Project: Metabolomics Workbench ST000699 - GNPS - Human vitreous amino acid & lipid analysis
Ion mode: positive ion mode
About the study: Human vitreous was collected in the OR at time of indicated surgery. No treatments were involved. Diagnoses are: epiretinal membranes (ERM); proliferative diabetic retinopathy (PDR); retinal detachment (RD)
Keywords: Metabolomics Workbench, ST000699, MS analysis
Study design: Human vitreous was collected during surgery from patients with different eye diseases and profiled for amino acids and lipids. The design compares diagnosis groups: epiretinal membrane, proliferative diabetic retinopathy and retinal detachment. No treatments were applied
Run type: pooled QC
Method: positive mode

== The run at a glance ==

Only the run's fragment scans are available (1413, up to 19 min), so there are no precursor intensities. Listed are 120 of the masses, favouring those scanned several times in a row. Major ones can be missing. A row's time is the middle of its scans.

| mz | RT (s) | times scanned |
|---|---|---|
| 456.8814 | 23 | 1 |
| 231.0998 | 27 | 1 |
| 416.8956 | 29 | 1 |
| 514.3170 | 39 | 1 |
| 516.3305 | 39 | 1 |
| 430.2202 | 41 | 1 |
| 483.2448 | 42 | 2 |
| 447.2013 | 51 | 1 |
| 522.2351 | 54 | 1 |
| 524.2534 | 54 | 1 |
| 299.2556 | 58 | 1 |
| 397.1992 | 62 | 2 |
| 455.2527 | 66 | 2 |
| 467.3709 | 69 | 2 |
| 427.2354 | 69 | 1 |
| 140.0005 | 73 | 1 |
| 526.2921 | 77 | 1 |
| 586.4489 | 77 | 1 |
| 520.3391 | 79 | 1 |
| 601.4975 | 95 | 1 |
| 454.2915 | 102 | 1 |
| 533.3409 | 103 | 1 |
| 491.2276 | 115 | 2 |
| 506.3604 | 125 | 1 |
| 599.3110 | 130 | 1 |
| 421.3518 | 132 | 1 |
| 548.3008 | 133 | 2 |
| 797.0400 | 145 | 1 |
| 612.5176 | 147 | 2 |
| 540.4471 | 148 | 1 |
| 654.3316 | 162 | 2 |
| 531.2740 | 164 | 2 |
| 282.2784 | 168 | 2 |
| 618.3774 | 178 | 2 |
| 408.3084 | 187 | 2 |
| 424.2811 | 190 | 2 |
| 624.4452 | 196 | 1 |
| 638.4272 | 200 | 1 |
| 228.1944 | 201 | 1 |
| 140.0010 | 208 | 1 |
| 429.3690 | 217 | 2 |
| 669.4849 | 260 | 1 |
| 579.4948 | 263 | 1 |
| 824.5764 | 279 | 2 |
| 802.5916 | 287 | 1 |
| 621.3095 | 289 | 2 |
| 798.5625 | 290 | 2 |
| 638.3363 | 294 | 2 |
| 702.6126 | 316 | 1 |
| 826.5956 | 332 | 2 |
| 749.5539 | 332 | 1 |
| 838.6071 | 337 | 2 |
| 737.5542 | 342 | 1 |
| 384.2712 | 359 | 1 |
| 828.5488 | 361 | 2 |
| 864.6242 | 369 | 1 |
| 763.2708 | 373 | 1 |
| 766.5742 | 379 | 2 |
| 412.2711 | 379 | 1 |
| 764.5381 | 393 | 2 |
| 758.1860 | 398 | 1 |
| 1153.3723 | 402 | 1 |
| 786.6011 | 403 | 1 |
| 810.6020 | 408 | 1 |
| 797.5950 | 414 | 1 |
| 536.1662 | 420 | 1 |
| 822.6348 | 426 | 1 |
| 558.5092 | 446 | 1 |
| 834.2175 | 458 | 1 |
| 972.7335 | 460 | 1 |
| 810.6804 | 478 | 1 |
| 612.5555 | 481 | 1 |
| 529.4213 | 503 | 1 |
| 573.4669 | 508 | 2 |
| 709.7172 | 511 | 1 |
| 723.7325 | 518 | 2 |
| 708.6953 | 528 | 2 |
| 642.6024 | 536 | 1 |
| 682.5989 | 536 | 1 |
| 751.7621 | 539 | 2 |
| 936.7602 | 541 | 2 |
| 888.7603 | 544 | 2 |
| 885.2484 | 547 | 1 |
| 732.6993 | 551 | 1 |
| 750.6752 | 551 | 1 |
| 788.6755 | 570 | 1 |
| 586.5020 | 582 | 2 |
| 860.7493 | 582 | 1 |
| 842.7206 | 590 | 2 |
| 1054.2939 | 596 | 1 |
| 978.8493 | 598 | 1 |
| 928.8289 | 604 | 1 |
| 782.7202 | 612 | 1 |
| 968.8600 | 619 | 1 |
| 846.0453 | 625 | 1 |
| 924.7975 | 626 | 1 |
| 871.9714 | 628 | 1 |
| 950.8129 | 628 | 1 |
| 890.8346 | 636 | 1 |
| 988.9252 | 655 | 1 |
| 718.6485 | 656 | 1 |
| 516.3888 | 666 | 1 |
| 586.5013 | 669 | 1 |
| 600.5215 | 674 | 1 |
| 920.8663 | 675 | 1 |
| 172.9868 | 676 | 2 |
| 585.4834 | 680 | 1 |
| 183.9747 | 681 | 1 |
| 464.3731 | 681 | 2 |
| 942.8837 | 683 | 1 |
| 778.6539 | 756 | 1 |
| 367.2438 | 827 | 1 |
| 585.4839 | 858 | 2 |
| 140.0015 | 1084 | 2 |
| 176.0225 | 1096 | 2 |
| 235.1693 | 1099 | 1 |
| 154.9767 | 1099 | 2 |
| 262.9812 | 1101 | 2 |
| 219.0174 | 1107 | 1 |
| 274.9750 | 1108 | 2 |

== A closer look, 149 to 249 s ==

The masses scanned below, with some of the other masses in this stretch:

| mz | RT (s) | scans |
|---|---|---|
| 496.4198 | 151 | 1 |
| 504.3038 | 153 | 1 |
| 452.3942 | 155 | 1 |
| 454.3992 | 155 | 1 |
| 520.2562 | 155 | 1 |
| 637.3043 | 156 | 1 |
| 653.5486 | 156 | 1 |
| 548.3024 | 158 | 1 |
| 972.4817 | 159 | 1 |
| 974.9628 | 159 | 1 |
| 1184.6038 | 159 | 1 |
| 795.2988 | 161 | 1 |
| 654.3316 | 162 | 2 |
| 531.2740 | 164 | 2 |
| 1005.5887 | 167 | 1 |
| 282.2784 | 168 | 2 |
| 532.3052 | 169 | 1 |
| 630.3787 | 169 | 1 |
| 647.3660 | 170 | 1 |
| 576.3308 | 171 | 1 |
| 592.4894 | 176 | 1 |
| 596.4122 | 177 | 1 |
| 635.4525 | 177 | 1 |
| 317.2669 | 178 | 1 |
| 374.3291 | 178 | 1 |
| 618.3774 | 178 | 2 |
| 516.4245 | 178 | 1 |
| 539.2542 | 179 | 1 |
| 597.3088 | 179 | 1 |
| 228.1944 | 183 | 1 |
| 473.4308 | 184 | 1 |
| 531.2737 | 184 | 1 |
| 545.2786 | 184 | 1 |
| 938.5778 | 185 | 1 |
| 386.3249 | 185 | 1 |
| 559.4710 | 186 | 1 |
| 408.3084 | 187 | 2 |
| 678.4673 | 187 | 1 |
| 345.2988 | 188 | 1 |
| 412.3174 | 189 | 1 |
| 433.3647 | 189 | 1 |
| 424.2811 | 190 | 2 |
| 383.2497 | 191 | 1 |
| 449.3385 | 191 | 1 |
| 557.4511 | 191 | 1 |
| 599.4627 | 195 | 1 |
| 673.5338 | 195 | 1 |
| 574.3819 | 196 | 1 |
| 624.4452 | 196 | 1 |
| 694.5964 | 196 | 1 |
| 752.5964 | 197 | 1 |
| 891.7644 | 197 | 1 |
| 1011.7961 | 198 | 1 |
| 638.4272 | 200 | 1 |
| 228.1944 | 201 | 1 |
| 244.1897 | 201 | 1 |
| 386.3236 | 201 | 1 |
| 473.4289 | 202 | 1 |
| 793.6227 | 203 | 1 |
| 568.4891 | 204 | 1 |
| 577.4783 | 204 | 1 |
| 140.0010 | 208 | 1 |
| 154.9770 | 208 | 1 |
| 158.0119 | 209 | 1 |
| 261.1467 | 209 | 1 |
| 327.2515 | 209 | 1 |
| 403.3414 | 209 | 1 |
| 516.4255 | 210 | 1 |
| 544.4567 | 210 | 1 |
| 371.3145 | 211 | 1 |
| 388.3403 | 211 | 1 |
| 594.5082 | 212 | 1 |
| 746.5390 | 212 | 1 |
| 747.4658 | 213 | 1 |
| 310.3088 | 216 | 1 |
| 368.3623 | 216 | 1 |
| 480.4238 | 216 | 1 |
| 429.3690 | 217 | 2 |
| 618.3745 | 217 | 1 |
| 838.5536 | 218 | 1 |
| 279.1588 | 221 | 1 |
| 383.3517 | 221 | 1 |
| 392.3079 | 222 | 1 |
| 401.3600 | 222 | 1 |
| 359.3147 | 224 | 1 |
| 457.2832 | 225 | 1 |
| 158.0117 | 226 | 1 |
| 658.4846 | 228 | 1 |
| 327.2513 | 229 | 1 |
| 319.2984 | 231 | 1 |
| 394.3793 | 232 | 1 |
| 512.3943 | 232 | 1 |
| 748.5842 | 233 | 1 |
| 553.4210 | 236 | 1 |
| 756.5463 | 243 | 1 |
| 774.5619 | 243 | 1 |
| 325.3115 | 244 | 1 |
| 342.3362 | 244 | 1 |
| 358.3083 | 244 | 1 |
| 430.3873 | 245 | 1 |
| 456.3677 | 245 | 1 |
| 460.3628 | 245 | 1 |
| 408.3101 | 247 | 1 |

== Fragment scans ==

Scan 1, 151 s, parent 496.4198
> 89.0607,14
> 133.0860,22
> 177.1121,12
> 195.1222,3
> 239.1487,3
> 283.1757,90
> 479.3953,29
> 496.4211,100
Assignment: C26H58NO7+; most likely C26H54O7 as [M+NH4]+. No structure assigned. Class: Organooxygen compounds.
Peaks:
496.4211 = C26H58NO7+ (precursor)
479.3953 = C26H55O7+ loss of NH3
283.1757 = C12H27O7+

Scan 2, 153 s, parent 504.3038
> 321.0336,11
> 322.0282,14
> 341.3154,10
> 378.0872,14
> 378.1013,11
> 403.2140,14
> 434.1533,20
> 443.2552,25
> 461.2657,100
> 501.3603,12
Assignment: No confident formula. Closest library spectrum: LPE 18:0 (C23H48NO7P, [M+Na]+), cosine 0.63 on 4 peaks; too weak to name it.

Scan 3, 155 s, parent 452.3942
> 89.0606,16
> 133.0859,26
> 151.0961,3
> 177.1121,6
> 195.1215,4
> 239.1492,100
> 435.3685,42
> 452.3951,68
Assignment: C24H54NO6+; most likely C24H50O6 as [M+NH4]+. No structure assigned. Class: Organooxygen compounds.
Possible structures for C24H50O6 [M+NH4]+ (probability):
CCCCCCCCCCCCCCOCCOCCOCCOCCOCCO (0.43)
CCCCCCCCCCCCC(C)OCCOCCOCCOCCOCCO (in silico) (0.05)
not listed (0.52)
Peaks:
452.3951 = C24H54NO6+ (precursor)
435.3685 = C24H51O6+ loss of NH3
239.1492 = C10H23O6+

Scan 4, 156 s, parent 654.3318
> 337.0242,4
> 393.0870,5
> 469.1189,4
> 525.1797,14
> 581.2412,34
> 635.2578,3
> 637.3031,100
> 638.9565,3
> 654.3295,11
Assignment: [M+NH4]+ of C33H50O8P2; best candidate, uncertain: CC(C)(C)c1ccc(OP2(=O)OCC3(CO2)COP(=O)(Oc2ccc(C(C)(C)C)cc2C(C)(C)C)OC3)c(C(C)(C)C)c1.
Possible structures for C33H50O8P2 [M+NH4]+ (probability):
CC(C)(C)c1ccc(OP2(=O)OCC3(CO2)COP(=O)(Oc2ccc(C(C)(C)C)cc2C(C)(C)C)OC3)c(C(C)(C)C)c1 (0.63)
not listed (0.37)
Peaks:
654.3295 = C33H54NO8P2+ (precursor)
637.3031 = C33H51O8P2+ loss of NH3
581.2412 = C29H43O8P2+ loss of C4H11N
525.1797 = C25H35O8P2+ loss of C8H19N
393.0870 = C15H23O8P2+

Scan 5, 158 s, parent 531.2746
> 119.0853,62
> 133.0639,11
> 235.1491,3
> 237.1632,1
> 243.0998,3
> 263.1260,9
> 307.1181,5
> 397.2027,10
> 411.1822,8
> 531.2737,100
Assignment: Best ion formula, uncertain: C33H39O6+. This ion alone may not settle the call.
Peaks:
531.2737 = C33H39O6+ (precursor)
411.1822 = C24H27O6+ loss of C9H12
397.2027 = C24H29O5+ loss of C9H10O
307.1181 = C16H19O6+
235.1491 = C18H19+
133.0639 = C9H9O+
119.0853 = C9H11+

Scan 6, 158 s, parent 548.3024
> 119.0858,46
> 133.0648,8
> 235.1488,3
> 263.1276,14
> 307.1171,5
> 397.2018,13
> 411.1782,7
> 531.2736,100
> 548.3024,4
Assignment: C33H42NO6+; most likely C33H38O6 as [M+NH4]+. No structure assigned.
Peaks:
548.3024 = C33H42NO6+ (precursor)
531.2736 = C33H39O6+ loss of NH3
411.1782 = C24H27O6+ loss of C9H15N
397.2018 = C24H29O5+ loss of C9H13NO
307.1171 = C16H19O6+
263.1276 = C15H19O4+
133.0648 = C9H9O+
119.0858 = C9H11+

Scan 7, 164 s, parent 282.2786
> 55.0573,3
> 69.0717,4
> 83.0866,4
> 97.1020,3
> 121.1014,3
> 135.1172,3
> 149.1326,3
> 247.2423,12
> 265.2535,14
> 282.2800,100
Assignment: A weak lead: FA 18:1 amide, C18H35NO, [M+H]+.
Peaks:
282.2800 = C18H36NO+ (precursor)
265.2535 = C18H33O+ loss of NH3
247.2423 = C18H31+ loss of H2O + NH3
149.1326 = C11H17+
135.1172 = C10H15+
121.1014 = C9H13+
97.1020 = C7H13+ loss of C11H23NO
83.0866 = C6H11+ loss of C12H25NO

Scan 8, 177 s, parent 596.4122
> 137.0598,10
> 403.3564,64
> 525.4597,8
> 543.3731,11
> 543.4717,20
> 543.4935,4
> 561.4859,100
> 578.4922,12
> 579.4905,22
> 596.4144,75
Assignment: Best ion formula, uncertain: C33H58NO8+. Much of the strong signal is not assigned to this ion.

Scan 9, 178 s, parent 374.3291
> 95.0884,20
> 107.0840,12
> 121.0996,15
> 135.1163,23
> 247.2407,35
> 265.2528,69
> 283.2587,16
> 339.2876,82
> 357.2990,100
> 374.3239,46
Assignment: Probably MG 18:1, C21H40O4, as [M+NH4]+.
Peaks:
374.3239 = C21H44NO4+ (precursor)
357.2990 = C21H41O4+ loss of NH3
339.2876 = C21H39O3+ loss of H2O + NH3
265.2528 = C18H33O+
247.2407 = C18H31+
135.1163 = C10H15+

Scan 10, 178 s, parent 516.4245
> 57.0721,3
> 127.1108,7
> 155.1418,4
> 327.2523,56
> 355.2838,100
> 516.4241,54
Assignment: C29H58NO6+; most likely C29H54O6 as [M+NH4]+. No structure assigned. Class: Glycerolipids.
Peaks:
516.4241 = C29H58NO6+ (precursor)
355.2838 = C21H39O4+ loss of C8H19NO2
327.2523 = C19H35O4+ loss of C10H23NO2
127.1108 = C8H15O+

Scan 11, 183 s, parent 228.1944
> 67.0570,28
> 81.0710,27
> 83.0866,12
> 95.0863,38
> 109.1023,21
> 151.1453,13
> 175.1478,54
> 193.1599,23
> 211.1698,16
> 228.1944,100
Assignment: Composition C13H26NO2+; not identified further.
Peaks:
228.1944 = C13H26NO2+ (precursor)
211.1698 = C13H23O2+ loss of NH3
193.1599 = C13H21O+ loss of H2O + NH3
175.1478 = C13H19+ loss of 2 H2O + NH3
109.1023 = C8H13+ loss of C5H13NO2
95.0863 = C7H11+ loss of C6H15NO2
83.0866 = C6H11+ loss of C7H15NO2
81.0710 = C6H9+ loss of C7H17NO2

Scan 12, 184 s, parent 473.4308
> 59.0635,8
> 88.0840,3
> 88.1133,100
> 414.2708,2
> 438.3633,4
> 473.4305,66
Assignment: By mass alone: 88.1133 C5H14N+. Formula candidates: C27H57N2O4+ 0.37. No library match.

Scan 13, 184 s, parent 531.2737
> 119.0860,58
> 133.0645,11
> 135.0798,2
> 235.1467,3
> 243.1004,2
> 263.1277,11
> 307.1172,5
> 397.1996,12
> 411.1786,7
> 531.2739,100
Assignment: Best ion formula, uncertain: C33H39O6+. This ion alone may not settle the call.
Peaks:
531.2739 = C33H39O6+ (precursor)
411.1786 = C24H27O6+ loss of C9H12
397.1996 = C24H29O5+ loss of C9H10O
307.1172 = C16H19O6+
263.1277 = C15H19O4+
235.1467 = C18H19+
133.0645 = C9H9O+
119.0860 = C9H11+

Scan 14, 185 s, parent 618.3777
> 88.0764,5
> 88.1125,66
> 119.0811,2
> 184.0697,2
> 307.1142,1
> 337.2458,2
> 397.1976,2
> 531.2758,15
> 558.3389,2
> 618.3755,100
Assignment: By mass alone: 88.1125 C5H14N+, 88.0764 C4H10NO+. No confident formula. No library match.

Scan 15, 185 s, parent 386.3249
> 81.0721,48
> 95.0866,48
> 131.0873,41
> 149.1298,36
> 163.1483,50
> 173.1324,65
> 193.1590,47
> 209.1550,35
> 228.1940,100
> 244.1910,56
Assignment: Best ion formula, uncertain: C22H44NO4+. A better scan would help confirm this.

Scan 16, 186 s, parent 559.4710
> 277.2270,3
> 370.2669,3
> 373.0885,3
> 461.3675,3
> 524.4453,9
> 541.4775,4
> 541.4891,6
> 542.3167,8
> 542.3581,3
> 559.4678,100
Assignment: No confident formula. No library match.

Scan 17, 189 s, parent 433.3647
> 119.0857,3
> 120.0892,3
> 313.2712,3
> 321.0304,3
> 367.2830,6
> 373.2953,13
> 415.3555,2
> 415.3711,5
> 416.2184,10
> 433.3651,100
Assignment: Mass differences fit H2O to 415.3555. By mass alone: 119.0857 C9H11+. No confident formula. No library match.

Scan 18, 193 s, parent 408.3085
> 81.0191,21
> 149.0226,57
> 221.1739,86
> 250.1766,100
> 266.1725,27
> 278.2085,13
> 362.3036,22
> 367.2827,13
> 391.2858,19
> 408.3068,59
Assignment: Mass differences fit CH2O2 to 362.3036. Formula candidates: C22H43NNaO4+ 0.08. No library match.

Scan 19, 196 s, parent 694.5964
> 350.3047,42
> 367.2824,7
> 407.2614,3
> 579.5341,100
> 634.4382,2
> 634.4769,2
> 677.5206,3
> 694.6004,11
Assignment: Formula candidates: C42H80NO6+ 0.63. Top candidate: [M+NH4]+ of C42H76O6. Under C42H80NO6+: fragments: 579.5341 C37H71O4+, 367.2824 C22H39O4+, 350.3047 C22H40NO2+. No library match.

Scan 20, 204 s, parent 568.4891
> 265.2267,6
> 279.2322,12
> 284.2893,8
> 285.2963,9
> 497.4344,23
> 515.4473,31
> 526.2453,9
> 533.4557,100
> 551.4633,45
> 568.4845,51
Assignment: Mass differences fit NH3 to 551.4633, H2O + NH3 to 533.4557. No confident formula. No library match.

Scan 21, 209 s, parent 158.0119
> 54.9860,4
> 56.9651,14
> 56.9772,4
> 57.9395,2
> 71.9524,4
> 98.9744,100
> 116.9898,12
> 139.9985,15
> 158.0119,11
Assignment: Reads as inorganic or metal-containing ion.

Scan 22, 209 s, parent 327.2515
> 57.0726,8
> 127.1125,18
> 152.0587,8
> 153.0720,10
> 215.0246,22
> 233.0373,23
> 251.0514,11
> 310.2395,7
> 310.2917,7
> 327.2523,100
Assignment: Best ion formula, uncertain: C19H35O4+. This spectrum alone may not be enough to confirm it.

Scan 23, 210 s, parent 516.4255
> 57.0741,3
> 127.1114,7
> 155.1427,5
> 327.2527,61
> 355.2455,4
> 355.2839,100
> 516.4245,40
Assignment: C29H58NO6+; most likely C29H54O6 as [M+NH4]+. No structure assigned. Class: Glycerolipids.
Peaks:
516.4245 = C29H58NO6+ (precursor)
355.2839 = C21H39O4+ loss of C8H19NO2
327.2527 = C19H35O4+ loss of C10H23NO2
155.1427 = C10H19O+
127.1114 = C8H15O+

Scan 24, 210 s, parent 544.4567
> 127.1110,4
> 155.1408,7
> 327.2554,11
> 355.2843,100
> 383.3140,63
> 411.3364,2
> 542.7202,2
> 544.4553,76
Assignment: C31H62NO6+; most likely C31H58O6 as [M+NH4]+. No structure assigned. Class: Glycerolipids.
Peaks:
544.4553 = C31H62NO6+ (precursor)
383.3140 = C23H43O4+ loss of C8H19NO2
355.2843 = C21H39O4+ loss of C10H23NO2
327.2554 = C19H35O4+
127.1110 = C8H15O+

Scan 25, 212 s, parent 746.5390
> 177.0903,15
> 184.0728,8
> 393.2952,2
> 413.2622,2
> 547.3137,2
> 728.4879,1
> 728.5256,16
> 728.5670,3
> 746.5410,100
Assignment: Formula candidates: C38H77NNaO11+ 0.19. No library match.

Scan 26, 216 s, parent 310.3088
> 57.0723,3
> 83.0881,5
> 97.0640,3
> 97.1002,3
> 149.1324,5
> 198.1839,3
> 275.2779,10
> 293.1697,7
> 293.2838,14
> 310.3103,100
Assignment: Probably FA 20:1 amide, C20H39NO, as [M+H]+.

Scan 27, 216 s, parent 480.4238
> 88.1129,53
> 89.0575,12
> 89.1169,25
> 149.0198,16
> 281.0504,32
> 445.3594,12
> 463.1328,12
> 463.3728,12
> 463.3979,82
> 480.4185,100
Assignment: Mass differences fit NH3 to 463.3979. By mass alone: 88.1129 C5H14N+. No confident formula. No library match.

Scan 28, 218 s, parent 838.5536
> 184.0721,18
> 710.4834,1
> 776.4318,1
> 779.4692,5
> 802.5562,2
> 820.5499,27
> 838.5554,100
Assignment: Probably PC 38:6;O2, C46H80NO10P, as [M+H]+.
Peaks:
838.5554 = C46H81NO10P+ (precursor)
820.5499 = C46H79NO9P+ loss of H2O

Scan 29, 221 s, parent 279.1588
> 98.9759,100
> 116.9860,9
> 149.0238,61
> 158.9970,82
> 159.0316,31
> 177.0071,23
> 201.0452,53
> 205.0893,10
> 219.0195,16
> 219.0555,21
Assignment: Reads as calcium adduct ion (CaC10H27N2O4+).

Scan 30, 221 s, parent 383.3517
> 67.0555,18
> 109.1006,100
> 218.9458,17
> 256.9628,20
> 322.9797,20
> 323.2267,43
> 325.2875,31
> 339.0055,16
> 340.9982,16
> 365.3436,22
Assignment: Best ion formula, uncertain: C24H47O3+.

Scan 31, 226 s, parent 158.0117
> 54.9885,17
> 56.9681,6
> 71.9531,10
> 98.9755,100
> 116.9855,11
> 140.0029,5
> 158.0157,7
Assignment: Reads as inorganic or metal-containing ion.

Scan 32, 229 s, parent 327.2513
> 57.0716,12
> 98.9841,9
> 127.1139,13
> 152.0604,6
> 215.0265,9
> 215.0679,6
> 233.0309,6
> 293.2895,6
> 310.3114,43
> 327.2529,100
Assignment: Best ion formula, uncertain: C19H35O4+. This spectrum alone may not be enough to confirm it.

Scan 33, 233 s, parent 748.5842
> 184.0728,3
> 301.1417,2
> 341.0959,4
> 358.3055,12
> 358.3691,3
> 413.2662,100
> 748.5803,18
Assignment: Formula candidates: C41H83NO8P+ 0.78. Top candidate: [M+H]+ of C41H82NO8P. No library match.

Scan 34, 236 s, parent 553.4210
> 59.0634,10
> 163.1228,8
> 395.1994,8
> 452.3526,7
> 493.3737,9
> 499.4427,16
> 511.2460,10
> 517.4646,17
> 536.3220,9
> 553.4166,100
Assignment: By mass alone: 163.1228 C10H15N2+. No confident formula. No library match.

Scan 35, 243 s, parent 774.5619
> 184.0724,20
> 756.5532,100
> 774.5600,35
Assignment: A weak lead: PC 34:2;O, C42H80NO9P, [M+H]+. A better scan would help confirm this.
Peaks:
774.5600 = C42H81NO9P+ (precursor)
756.5532 = C42H79NO8P+ loss of H2O
184.0724 = C5H15NO4P+

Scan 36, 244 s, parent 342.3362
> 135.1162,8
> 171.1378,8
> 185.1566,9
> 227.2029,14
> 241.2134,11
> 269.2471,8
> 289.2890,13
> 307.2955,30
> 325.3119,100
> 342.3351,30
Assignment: Composition C21H44NO2+; not identified further. A better scan would help confirm this.
Peaks:
342.3351 = C21H44NO2+ (precursor)
325.3119 = C21H41O2+ loss of NH3
289.2890 = C21H37+ loss of 2 H2O + NH3
269.2471 = C17H33O2+ loss of C4H11N
171.1378 = C10H19O2+ loss of C11H25N
135.1162 = C10H15+

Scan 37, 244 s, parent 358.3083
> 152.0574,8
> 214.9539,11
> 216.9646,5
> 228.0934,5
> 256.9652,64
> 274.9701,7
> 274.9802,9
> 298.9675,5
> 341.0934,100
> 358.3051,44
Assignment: Composition C22H41NNaO+; not identified further. This ion alone may not settle the call. Much of the strong signal is not assigned to this ion.

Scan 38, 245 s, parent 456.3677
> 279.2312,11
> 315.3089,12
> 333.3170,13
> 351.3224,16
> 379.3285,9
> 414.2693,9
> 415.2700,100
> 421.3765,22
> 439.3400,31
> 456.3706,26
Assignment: Composition C26H50NO5+; not identified further. A better scan would help confirm this. Much of the strong signal is not assigned to this ion.

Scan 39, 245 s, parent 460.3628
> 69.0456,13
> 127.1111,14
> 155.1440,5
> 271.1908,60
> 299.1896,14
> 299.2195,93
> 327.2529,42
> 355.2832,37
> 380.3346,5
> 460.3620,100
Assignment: Composition C25H50NO6+; not identified further. Class: Glycerolipids.
Peaks:
460.3620 = C25H50NO6+ (precursor)
355.2832 = C21H39O4+ loss of C4H11NO2
327.2529 = C19H35O4+ loss of C6H15NO2
271.1908 = C15H27O4+ loss of C10H23NO2
155.1440 = C10H19O+
127.1111 = C8H15O+

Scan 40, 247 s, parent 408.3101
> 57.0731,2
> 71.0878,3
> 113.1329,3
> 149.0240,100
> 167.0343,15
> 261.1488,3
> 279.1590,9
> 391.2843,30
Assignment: C24H42NO4+; most likely C24H38O4 as [M+NH4]+. No structure assigned. Class: Benzene and substituted derivatives.
Peaks:
391.2843 = C24H39O4+ loss of NH3
279.1590 = C16H23O4+ loss of C8H19N
167.0343 = C8H7O4+
149.0240 = C8H5O3+

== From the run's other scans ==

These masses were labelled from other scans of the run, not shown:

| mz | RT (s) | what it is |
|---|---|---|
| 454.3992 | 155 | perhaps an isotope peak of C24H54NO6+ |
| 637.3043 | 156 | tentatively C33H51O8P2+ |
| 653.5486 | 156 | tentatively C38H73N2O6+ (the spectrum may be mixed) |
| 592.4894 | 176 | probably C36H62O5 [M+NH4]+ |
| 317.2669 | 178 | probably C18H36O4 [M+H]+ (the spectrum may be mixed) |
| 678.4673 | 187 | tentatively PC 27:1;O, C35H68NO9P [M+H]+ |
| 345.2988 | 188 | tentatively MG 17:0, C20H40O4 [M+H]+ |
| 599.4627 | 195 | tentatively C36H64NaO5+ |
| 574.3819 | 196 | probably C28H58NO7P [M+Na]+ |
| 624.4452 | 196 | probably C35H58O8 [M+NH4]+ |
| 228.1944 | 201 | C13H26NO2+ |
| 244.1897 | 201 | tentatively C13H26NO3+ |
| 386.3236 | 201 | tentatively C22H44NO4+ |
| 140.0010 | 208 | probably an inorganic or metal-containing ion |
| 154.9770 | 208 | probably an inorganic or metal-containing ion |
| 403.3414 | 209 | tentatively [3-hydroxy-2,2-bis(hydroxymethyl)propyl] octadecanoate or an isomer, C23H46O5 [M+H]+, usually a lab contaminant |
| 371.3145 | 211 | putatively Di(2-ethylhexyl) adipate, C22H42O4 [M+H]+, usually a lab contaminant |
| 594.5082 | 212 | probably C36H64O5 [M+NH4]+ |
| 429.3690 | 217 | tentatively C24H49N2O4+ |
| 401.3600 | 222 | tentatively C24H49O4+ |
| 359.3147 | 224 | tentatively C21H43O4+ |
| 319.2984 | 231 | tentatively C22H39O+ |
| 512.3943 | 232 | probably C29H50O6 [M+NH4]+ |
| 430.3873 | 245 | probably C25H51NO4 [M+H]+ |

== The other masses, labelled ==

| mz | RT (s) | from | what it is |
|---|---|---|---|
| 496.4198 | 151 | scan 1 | probably C26H54O7 [M+NH4]+, in a PEG-type series, so probably a contaminant |
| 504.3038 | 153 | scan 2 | unknown |
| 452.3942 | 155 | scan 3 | probably C24H50O6 [M+NH4]+, in a PEG-type series, so probably a contaminant |
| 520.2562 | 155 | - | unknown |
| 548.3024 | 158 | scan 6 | probably C33H38O6 [M+NH4]+ |
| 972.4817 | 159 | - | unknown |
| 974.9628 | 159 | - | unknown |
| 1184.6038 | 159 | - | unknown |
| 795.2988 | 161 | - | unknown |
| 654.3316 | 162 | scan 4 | tentatively CC(C)(C)c1ccc(OP2(=O)OCC3(CO2)COP(=O)(Oc2ccc(C(C)(C)C)cc2C(C)(C)C)OC3)c(C(C)(C)C)c1, C33H50O8P2 [M+NH4]+, usually a lab contaminant |
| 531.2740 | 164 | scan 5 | tentatively C33H39O6+ |
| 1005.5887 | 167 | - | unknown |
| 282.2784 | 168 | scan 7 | tentatively FA 18:1 amide, C18H35NO [M+H]+, usually a lab contaminant |
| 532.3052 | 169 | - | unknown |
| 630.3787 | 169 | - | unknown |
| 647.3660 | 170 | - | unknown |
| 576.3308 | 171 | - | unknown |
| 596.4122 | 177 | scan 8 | tentatively C33H58NO8+ (the spectrum may be mixed) |
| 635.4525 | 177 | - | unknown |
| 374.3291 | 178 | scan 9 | likely MG 18:1, C21H40O4 [M+NH4]+ |
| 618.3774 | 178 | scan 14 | unknown |
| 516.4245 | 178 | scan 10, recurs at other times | probably C29H54O6 [M+NH4]+ (perhaps background, or a peak's tail) |
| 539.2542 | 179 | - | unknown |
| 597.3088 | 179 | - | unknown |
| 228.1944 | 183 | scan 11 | C13H26NO2+ |
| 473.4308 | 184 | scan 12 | unknown |
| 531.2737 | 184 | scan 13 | tentatively C33H39O6+ |
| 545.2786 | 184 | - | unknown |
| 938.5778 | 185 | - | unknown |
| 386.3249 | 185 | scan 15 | tentatively C22H44NO4+ |
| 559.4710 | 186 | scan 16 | unknown |
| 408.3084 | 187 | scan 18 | unknown |
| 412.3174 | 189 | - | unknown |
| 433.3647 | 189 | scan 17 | unknown |
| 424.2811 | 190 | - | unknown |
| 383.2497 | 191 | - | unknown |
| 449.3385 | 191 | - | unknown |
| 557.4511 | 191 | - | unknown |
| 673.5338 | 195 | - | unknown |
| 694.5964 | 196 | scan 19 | unknown |
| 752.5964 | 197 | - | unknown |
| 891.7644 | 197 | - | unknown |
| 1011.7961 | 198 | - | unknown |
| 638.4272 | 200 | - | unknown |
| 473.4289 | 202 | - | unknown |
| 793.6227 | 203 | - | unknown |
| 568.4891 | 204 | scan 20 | unknown |
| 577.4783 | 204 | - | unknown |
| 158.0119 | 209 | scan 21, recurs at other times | probably an inorganic or metal-containing ion (perhaps background, or a peak's tail) |
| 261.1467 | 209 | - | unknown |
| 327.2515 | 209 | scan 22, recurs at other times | tentatively C19H35O4+ (perhaps background, or a peak's tail) |
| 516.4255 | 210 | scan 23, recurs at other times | probably C29H54O6 [M+NH4]+ (perhaps background, or a peak's tail) |
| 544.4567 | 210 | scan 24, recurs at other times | probably C31H58O6 [M+NH4]+ (perhaps background, or a peak's tail) |
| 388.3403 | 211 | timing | probably [M+NH4]+ of the molecule that gives 371.3145 (putatively Di(2-ethylhexyl) adipate), usually a lab contaminant |
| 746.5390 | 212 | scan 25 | unknown |
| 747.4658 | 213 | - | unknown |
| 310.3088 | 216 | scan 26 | likely FA 20:1 amide, C20H39NO [M+H]+ |
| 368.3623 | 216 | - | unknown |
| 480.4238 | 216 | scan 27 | unknown |
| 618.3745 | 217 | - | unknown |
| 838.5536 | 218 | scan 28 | likely PC 38:6;O2, C46H80NO10P [M+H]+ |
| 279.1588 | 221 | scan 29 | probably a calcium adduct ion |
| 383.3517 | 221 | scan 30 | tentatively C24H47O3+ |
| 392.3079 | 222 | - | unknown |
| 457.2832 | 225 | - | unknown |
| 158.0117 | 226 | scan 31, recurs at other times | probably an inorganic or metal-containing ion (perhaps background, or a peak's tail) |
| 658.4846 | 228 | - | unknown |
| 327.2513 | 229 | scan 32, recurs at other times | tentatively C19H35O4+ (perhaps background, or a peak's tail) |
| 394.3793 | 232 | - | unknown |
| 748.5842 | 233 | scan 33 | unknown |
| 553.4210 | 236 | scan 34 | unknown |
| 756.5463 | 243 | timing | probably [M+H-H2O]+ of the molecule that gives 774.5619 (tentatively PC 34:2;O) |
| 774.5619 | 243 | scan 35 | tentatively PC 34:2;O, C42H80NO9P [M+H]+ |
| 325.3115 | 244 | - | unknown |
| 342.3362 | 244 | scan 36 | probably C21H44NO2+ |
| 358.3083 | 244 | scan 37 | probably C22H41NNaO+ (the spectrum may be mixed) |
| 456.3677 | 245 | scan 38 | probably C26H50NO5+ (the spectrum may be mixed) |
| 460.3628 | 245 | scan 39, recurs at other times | C25H50NO6+ (perhaps background, or a peak's tail) |
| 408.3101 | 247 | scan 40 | probably C24H38O4 [M+NH4]+ |

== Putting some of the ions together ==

- At 211 s, 2 masses probably come from one molecule, putatively Di(2-ethylhexyl) adipate (C22H42O4), usually a lab contaminant: 371.3145 [M+H]+ and 388.3403 [M+NH4]+.
- At 243 s, 2 masses probably come from one molecule, tentatively PC 34:2;O (C42H80NO9P): 774.5619 [M+H]+ and 756.5463 [M+H-H2O]+.